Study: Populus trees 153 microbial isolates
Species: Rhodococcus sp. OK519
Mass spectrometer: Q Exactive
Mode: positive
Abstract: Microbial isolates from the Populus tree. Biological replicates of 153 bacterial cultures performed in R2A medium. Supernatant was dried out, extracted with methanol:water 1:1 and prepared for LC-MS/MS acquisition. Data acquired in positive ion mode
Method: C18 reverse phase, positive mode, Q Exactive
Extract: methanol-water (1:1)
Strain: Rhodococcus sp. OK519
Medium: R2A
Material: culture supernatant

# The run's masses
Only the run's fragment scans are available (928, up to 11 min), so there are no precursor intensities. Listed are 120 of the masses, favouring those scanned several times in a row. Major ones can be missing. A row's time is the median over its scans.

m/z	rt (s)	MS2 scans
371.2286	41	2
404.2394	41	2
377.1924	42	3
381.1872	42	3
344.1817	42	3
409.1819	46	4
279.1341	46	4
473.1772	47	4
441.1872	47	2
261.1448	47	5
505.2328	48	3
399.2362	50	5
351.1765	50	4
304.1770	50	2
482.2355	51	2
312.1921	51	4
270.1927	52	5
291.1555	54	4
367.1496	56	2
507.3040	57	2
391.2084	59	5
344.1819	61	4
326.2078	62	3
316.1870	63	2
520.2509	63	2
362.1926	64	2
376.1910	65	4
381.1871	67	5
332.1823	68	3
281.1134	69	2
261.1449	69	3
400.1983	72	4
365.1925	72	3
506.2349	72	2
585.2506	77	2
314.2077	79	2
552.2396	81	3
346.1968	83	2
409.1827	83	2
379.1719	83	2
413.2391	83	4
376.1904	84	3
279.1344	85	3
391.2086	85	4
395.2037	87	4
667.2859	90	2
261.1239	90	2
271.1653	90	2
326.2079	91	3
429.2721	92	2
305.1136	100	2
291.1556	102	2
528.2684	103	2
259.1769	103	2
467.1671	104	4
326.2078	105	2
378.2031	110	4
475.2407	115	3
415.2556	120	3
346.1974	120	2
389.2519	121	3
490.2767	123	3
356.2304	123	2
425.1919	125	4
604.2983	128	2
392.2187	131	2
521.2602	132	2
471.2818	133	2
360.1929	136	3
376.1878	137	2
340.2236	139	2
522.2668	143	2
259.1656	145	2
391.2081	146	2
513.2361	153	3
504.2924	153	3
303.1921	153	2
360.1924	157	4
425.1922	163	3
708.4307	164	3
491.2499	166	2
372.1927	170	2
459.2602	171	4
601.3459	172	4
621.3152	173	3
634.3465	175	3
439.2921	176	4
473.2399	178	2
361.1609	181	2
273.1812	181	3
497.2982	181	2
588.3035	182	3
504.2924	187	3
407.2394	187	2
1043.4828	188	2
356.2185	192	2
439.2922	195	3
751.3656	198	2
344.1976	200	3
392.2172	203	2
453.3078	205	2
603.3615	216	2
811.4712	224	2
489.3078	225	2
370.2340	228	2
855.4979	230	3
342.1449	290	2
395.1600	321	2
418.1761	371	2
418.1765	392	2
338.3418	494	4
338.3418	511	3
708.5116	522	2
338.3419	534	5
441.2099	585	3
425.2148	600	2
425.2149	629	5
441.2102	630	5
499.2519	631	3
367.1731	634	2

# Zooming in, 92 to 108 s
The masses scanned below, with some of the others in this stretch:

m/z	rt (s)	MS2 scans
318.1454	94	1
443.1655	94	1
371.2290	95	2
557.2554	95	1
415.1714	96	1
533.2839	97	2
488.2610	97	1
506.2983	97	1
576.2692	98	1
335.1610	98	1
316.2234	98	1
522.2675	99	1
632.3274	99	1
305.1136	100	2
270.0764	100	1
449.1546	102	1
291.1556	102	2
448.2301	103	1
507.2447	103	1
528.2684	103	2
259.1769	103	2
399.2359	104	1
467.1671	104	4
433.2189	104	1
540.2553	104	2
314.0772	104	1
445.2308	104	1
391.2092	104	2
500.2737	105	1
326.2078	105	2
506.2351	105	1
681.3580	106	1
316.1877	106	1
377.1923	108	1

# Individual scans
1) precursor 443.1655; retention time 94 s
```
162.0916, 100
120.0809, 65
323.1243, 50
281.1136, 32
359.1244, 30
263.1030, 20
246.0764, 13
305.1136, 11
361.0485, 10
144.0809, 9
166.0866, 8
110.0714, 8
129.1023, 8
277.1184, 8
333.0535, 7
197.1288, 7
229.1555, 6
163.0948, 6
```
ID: C19H27N2O10+; most likely C19H26N2O10 as [M+H]+. No structure assigned. Estimated probability 0.98.
Peak assignments:
359.1244 = C18H19N2O6+
323.1243 = C15H19N2O6+ loss of C4H8O4
305.1136 = C15H17N2O5+ loss of C4H10O5
281.1136 = C13H17N2O5+ loss of C6H10O5
277.1184 = C14H17N2O4+ loss of C5H10O6
263.1030 = C13H15N2O4+ loss of C6H12O6
246.0764 = C13H12NO4+ loss of C6H15NO6
229.1555 = C11H21N2O3+
197.1288 = C10H17N2O2+
166.0866 = C9H12NO2+
162.0916 = C10H12NO+
144.0809 = C10H10N+

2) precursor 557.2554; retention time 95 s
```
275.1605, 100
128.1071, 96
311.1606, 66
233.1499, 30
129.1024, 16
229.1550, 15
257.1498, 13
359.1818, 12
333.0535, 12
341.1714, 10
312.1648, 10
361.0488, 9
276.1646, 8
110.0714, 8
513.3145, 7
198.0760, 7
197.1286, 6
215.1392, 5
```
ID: Losses from the precursor: C12H20O10 to 233.1499. Small ions: 128.1071 C7H14NO+, 110.0714 C5H8N3+. No confident formula. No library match.

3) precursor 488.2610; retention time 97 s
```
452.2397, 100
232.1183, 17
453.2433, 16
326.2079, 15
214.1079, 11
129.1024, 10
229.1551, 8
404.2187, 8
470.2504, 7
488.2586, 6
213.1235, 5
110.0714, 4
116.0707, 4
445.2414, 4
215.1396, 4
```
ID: Ion formula probably C22H38N3O9+. A better scan would help confirm this. Estimated probability 0.71.
Peak assignments:
488.2586 = precursor
470.2504 = C22H36N3O8+ loss of H2O
452.2397 = C22H34N3O7+ loss of 2 H2O
404.2187 = C21H30N3O5+
326.2079 = C16H28N3O4+ loss of C6H10O5
232.1183 = C10H18NO5+
229.1551 = C11H21N2O3+
215.1396 = C10H19N2O3+
214.1079 = C10H16NO4+
213.1235 = C10H17N2O3+
116.0707 = C5H10NO2+
110.0714 = C5H8N3+

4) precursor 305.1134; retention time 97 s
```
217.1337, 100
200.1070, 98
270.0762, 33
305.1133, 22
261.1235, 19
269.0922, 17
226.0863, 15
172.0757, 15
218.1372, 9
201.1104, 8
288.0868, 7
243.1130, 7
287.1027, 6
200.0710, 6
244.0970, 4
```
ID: The ion is C15H17N2O5+. Estimated probability 0.93.
Peak assignments:
305.1133 = precursor
288.0868 = C15H14NO5+ loss of NH3
287.1027 = C15H15N2O4+ loss of H2O
270.0762 = C15H12NO4+ loss of H2O + NH3
269.0922 = C15H13N2O3+ loss of 2 H2O
261.1235 = C14H17N2O3+ loss of CO2
244.0970 = C14H14NO3+ loss of CH3NO2
243.1130 = C14H15N2O2+ loss of CH2O3
226.0863 = C14H12NO2+ loss of CH5NO3
217.1337 = C13H17N2O+ loss of C2O4
200.1070 = C13H14NO+ loss of C2H3NO4
200.0710 = C12H10NO2+ loss of C3H7NO3
172.0757 = C11H10NO+ loss of C4H7NO4

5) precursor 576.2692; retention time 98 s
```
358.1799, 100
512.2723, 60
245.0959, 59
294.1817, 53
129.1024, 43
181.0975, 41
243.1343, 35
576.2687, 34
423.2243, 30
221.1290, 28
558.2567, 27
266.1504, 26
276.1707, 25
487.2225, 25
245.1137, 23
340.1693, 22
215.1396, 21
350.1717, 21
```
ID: C24H42N5O9S+; most likely C24H41N5O9S as [M+H]+. No structure assigned. Estimated probability 0.97. Class: Polypeptides.
Peak assignments:
576.2687 = precursor
512.2723 = C23H38N5O8+ loss of CH4OS
487.2225 = C21H35N4O7S+ loss of C3H7NO2
423.2243 = C20H31N4O6+ loss of C4H11NO3S
358.1799 = C16H28N3O4S+
350.1717 = C17H24N3O5+
340.1693 = C16H26N3O3S+
294.1817 = C15H24N3O3+
276.1707 = C15H22N3O2+
266.1504 = C13H20N3O3+
245.1137 = C10H17N2O5+
243.1343 = C11H19N2O4+
221.1290 = C12H17N2O2+
215.1396 = C10H19N2O3+
181.0975 = C9H13N2O2+

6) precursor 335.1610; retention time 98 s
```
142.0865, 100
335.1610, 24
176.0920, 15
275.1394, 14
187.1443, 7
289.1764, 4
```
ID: Losses from the precursor: C2H4O2 to 275.1394. Small ions: 142.0865 C7H12NO2+. Tentative formulas, best first: C17H23N2O5+ 0.18. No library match.

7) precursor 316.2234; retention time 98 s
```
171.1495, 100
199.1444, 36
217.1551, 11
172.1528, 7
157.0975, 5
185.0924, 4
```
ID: C15H30N3O4+; most likely C15H29N3O4 as [M+H]+. No structure assigned. Estimated probability 0.98.
Possible structures for C15H29N3O4 [M+H]+ (probability):
CC(C)C(N)C(=O)NC(C(=O)NC(C(=O)O)C(C)C)C(C)C, p=0.46
something else, p=0.54
Peak assignments:
217.1551 = C10H21N2O3+ loss of C5H9NO
199.1444 = C10H19N2O2+ loss of C5H11NO2
185.0924 = C8H13N2O3+ loss of C7H17NO
171.1495 = C9H19N2O+ loss of C6H11NO3
157.0975 = C7H13N2O2+ loss of C8H17NO2

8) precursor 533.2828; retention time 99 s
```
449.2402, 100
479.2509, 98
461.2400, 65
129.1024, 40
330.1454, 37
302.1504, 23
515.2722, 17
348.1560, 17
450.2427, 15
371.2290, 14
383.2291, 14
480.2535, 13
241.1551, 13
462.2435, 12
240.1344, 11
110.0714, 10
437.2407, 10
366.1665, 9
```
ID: Losses from the precursor: H2O to 515.2722, 3 H2O to 479.2509, C6H10O5 to 371.2290. Small ions: 110.0714 C5H8N3+. No confident formula. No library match.

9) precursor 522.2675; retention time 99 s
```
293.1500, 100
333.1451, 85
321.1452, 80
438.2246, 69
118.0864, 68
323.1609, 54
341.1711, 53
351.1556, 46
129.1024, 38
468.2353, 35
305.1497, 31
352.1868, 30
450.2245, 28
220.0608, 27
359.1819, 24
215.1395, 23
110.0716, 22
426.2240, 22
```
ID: Losses from the precursor: 3 H2O to 468.2353. Small ions: 118.0864 C5H12NO2+, 110.0716 C5H8N3+. No confident formula. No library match.

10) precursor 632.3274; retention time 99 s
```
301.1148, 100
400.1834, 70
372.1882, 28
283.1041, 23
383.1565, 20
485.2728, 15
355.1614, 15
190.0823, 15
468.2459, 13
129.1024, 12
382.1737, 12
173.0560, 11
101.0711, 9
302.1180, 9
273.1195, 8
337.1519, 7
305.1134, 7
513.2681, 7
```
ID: C26H46N7O11+; most likely C26H45N7O11 as [M+H]+. No structure assigned. Estimated probability 0.91.
Peak assignments:
513.2681 = C22H37N6O8+ loss of C4H9NO3
400.1834 = C16H26N5O7+
337.1519 = C15H21N4O5+
305.1134 = C15H17N2O5+
301.1148 = C11H17N4O6+
283.1041 = C11H15N4O5+
273.1195 = C10H17N4O5+
190.0823 = C6H12N3O4+
173.0560 = C6H9N2O4+
101.0711 = C4H9N2O+

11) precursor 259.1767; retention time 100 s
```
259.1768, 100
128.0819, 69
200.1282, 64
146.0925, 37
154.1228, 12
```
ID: C11H23N4O3+; most likely C11H22N4O3 as [M+H]+. No structure assigned. Estimated probability 0.96. Class: Carboxylic acids and derivatives.
Peak assignments:
259.1768 = precursor
200.1282 = C10H18NO3+ loss of CH5N3
154.1228 = C9H16NO+ loss of C2H7N3O2
146.0925 = C5H12N3O2+ loss of C6H11NO
128.0819 = C5H10N3O+ loss of C6H13NO2

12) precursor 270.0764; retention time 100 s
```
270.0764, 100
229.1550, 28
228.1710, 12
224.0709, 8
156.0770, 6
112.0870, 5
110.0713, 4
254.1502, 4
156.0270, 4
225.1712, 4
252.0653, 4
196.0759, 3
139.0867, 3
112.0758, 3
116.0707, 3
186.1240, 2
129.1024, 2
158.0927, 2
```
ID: Ion formula probably C15H12NO4+. This ion alone may not settle the call.

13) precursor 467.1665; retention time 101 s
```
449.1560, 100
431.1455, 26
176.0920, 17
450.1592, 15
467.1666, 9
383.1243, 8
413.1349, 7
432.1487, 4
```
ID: Formula C21H26N2O10 ([M+H]+), rings plus double bonds: 10. No structure assigned.
Peak assignments:
467.1666 = precursor
449.1560 = C21H25N2O9+ loss of H2O
431.1455 = C21H23N2O8+ loss of 2 H2O
413.1349 = C21H21N2O7+ loss of 3 H2O
383.1243 = C20H19N2O6+
176.0920 = C7H14NO4+

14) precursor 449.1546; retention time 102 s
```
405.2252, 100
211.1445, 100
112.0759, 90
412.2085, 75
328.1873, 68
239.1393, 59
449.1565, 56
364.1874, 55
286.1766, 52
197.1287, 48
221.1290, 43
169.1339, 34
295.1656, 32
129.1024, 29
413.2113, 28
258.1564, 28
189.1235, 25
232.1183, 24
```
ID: Small ions: 169.1339 C9H17N2O+, 112.0759 C6H10NO+. No confident formula. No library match.

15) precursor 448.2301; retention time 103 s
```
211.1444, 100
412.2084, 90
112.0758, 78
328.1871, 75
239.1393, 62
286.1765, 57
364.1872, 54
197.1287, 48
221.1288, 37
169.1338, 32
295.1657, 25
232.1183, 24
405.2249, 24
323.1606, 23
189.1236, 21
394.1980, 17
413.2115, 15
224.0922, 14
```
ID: Ion formula probably C19H34N3O9+. A better scan would help confirm this. Estimated probability 0.55.
Peak assignments:
412.2084 = C19H30N3O7+ loss of 2 H2O
405.2249 = C18H33N2O8+ loss of HNCO
394.1980 = C19H28N3O6+ loss of 3 H2O
364.1872 = C18H26N3O5+
328.1871 = C15H26N3O5+ loss of C4H8O4
323.1606 = C16H23N2O5+
295.1657 = C15H23N2O4+ loss of C4H11NO5
286.1765 = C13H24N3O4+ loss of C6H10O5
239.1393 = C12H19N2O3+
232.1183 = C10H18NO5+
224.0922 = C11H14NO4+
221.1288 = C12H17N2O2+
211.1444 = C11H19N2O2+
197.1287 = C10H17N2O2+
189.1236 = C8H17N2O3+
169.1338 = C9H17N2O+
112.0758 = C6H10NO+

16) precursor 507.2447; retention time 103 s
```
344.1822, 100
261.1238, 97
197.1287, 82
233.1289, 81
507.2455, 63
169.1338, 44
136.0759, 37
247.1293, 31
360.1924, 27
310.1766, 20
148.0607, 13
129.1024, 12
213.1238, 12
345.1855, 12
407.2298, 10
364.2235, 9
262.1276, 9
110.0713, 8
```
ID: C24H35N4O8+; most likely C24H34N4O8 as [M+H]+. No structure assigned. Estimated probability 1.00. Class: Polypeptides.
Possible structures for C24H34N4O8 [M+H]+ (probability):
CC(C)C(NC(=O)C1CCCN1C(=O)C(N)Cc1ccc(O)cc1)C(=O)NC(CCC(=O)O)C(=O)O (in silico), p=0.16
something else, p=0.84
Peak assignments:
507.2455 = precursor
407.2298 = C20H31N4O5+ loss of C4H4O3
364.2235 = C19H30N3O4+ loss of C5H5NO4
360.1924 = C19H26N3O4+ loss of C5H9NO4
344.1822 = C15H26N3O6+ loss of C9H9NO2
310.1766 = C15H24N3O4+ loss of C9H11NO4
261.1238 = C14H17N2O3+
247.1293 = C10H19N2O5+
233.1289 = C13H17N2O2+
213.1238 = C10H17N2O3+
197.1287 = C10H17N2O2+
169.1338 = C9H17N2O+
148.0607 = C5H10NO4+
136.0759 = C8H10NO+
110.0713 = C5H8N3+

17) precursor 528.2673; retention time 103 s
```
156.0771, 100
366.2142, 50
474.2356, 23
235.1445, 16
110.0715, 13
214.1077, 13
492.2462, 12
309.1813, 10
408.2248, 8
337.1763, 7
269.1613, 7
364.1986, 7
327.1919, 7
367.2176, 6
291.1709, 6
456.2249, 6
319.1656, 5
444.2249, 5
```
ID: C23H38N5O9+; most likely C23H37N5O9 as [M+H]+. No structure assigned. Estimated probability 0.80.
Peak assignments:
492.2462 = C23H34N5O7+ loss of 2 H2O
474.2356 = C23H32N5O6+ loss of 3 H2O
366.2142 = C17H28N5O4+ loss of C6H10O5
364.1986 = C17H26N5O4+ loss of C6H12O5
337.1763 = C17H25N2O5+ loss of C6H13N3O4
327.1919 = C16H27N2O5+
319.1656 = C17H23N2O4+
309.1813 = C16H25N2O4+
291.1709 = C16H23N2O3+
269.1613 = C12H21N4O3+
235.1445 = C13H19N2O2+
214.1077 = C10H16NO4+
156.0771 = C6H10N3O2+
110.0715 = C5H8N3+

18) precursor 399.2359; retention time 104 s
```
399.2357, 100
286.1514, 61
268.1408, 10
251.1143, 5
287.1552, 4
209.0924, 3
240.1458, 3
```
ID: C17H31N6O5+; most likely C17H30N6O5 as [M+H]+. No structure assigned. Estimated probability 0.97.
Peak assignments:
399.2357 = precursor
286.1514 = C11H20N5O4+ loss of C6H11NO
268.1408 = C11H18N5O3+ loss of C6H13NO2
251.1143 = C11H15N4O3+ loss of C6H16N2O2
240.1458 = C10H18N5O2+ loss of C7H13NO3
209.0924 = C10H13N2O3+ loss of C7H18N4O2

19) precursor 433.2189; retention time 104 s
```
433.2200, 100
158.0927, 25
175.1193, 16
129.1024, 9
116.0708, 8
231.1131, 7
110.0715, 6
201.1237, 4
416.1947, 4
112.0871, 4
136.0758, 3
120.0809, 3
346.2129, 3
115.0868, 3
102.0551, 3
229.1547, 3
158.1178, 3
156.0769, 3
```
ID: Tentatively PyroGlu-Phe-Arg, NC(N)=NCCCC(NC(=O)C(Cc1ccccc1)NC(=O)C1CCC(=O)N1)C(=O)O or a related isomer (C20H28N6O5, [M+H]+). Estimated probability 0.52.
Possible structures for C20H28N6O5 [M+H]+ (probability):
PyroGlu-Phe-Arg, NC(N)=NCCCC(NC(=O)C(Cc1ccccc1)NC(=O)C1CCC(=O)N1)C(=O)O, p=0.29
something else, p=0.71
Peak assignments:
433.2200 = precursor
416.1947 = C20H26N5O5+ loss of NH3
346.2129 = C19H28N3O3+ loss of CHN3O2
231.1131 = C13H15N2O2+
229.1547 = C11H21N2O3+
201.1237 = C9H17N2O3+
175.1193 = C6H15N4O2+
158.1178 = C8H16NO2+
158.0927 = C6H12N3O2+
156.0769 = C6H10N3O2+
136.0758 = C8H10NO+
116.0708 = C5H10NO2+
115.0868 = C5H11N2O+
112.0871 = C5H10N3+
110.0715 = C5H8N3+
102.0551 = C4H8NO2+

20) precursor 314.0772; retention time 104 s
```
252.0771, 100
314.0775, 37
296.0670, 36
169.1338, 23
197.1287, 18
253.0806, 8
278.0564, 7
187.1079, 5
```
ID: Losses from the precursor: H2O to 296.0670. Tentative formulas, best first: C15H12N3O5+ 0.81. Top candidate: [M+H]+ of C15H11N3O5. Under C15H12N3O5+: fragment formulas: 296.0670 C15H10N3O4+, 278.0564 C15H8N3O3+, 252.0771 C14H10N3O2+. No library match.

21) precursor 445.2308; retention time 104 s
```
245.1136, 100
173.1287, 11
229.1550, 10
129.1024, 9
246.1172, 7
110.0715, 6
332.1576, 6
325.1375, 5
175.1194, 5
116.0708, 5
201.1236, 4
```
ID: C19H33N4O8+; most likely C19H32N4O8 as [M+H]+. No structure assigned. Estimated probability 0.85.
Peak assignments:
245.1136 = C10H17N2O5+
229.1550 = C11H21N2O3+
201.1236 = C9H17N2O3+
175.1194 = C6H15N4O2+
173.1287 = C8H17N2O2+
116.0708 = C5H10NO2+
110.0715 = C5H8N3+

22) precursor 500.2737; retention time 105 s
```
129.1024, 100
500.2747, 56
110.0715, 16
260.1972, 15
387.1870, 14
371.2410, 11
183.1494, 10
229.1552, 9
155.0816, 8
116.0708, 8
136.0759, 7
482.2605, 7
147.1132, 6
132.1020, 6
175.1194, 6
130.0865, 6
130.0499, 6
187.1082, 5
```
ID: Ion formula probably C22H38N5O8+. Estimated probability 0.53.
Peak assignments:
500.2747 = precursor
482.2605 = C22H36N5O7+ loss of H2O
387.1870 = C16H27N4O7+ loss of C6H11NO
371.2410 = C18H33N3O5+•
260.1972 = C12H26N3O3+
229.1552 = C11H21N2O3+
187.1082 = C8H15N2O3+
183.1494 = C10H19N2O+
175.1194 = C6H15N4O2+
155.0816 = C7H11N2O2+
147.1132 = C6H15N2O2+
136.0759 = C8H10NO+
132.1020 = C6H14NO2+
130.0865 = C6H12NO2+
130.0499 = C5H8NO3+
116.0708 = C5H10NO2+
110.0715 = C5H8N3+

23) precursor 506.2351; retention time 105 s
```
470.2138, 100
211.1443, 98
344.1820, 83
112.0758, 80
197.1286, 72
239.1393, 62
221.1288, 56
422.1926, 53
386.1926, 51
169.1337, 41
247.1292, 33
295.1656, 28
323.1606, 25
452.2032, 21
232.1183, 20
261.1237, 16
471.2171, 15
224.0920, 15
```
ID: C21H36N3O11+; most likely C21H35N3O11 as [M+H]+. No structure assigned. Estimated probability 0.90.
Peak assignments:
470.2138 = C21H32N3O9+ loss of 2 H2O
452.2032 = C21H30N3O8+ loss of 3 H2O
422.1926 = C20H28N3O7+
386.1926 = C17H28N3O7+ loss of C4H8O4
344.1820 = C15H26N3O6+ loss of C6H10O5
323.1606 = C16H23N2O5+ loss of C5H13NO6
295.1656 = C15H23N2O4+
261.1237 = C14H17N2O3+
247.1292 = C10H19N2O5+
239.1393 = C12H19N2O3+
232.1183 = C10H18NO5+
224.0920 = C11H14NO4+
221.1288 = C12H17N2O2+
211.1443 = C11H19N2O2+
197.1286 = C10H17N2O2+
169.1337 = C9H17N2O+
112.0758 = C6H10NO+

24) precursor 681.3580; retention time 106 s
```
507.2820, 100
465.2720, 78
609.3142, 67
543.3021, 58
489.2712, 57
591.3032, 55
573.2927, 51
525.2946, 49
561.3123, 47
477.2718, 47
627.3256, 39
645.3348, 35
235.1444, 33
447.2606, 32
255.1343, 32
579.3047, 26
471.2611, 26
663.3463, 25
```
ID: Ion formula probably C30H49N8O10+. A better scan would help confirm this. Estimated probability 0.72.
Peak assignments:
663.3463 = C30H47N8O9+ loss of H2O
645.3348 = C30H45N8O8+ loss of 2 H2O
627.3256 = C30H43N8O7+ loss of 3 H2O
561.3123 = C25H45N4O10+ loss of C5H4N4
543.3021 = C25H43N4O9+ loss of C5H6N4O
507.2820 = C25H39N4O7+ loss of C5H10N4O3
465.2720 = C23H37N4O6+
255.1343 = C12H19N2O4+
235.1444 = C13H19N2O2+

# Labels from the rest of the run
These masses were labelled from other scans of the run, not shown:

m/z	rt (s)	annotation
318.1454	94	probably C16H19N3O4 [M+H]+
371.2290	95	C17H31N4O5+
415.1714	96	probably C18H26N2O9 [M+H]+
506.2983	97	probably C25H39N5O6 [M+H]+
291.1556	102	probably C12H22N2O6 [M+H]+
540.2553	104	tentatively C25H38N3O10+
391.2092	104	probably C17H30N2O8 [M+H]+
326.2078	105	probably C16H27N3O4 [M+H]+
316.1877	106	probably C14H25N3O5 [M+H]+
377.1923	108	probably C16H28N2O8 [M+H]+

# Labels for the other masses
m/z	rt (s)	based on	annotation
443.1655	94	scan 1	probably C19H26N2O10 [M+H]+
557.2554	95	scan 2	unknown
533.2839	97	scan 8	unknown
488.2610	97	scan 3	tentatively C22H38N3O9+
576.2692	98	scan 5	probably C24H41N5O9S [M+H]+
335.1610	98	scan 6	unknown
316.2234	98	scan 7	probably C15H29N3O4 [M+H]+
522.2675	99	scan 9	unknown
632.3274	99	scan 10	probably C26H45N7O11 [M+H]+
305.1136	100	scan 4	C15H17N2O5+
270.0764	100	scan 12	tentatively C15H12NO4+
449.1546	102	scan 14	unknown
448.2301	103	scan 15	tentatively C19H34N3O9+
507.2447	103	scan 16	probably C24H34N4O8 [M+H]+
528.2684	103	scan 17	probably C23H37N5O9 [M+H]+
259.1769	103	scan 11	probably C11H22N4O3 [M+H]+
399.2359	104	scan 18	probably C17H30N6O5 [M+H]+
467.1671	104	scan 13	probably C21H26N2O10 [M+H]+
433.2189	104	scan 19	tentatively PyroGlu-Phe-Arg or an isomer, C20H28N6O5 [M+H]+
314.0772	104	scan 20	unknown
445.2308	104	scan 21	probably C19H32N4O8 [M+H]+
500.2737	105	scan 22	tentatively C22H38N5O8+
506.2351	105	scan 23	probably C21H35N3O11 [M+H]+
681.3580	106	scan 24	tentatively C30H49N8O10+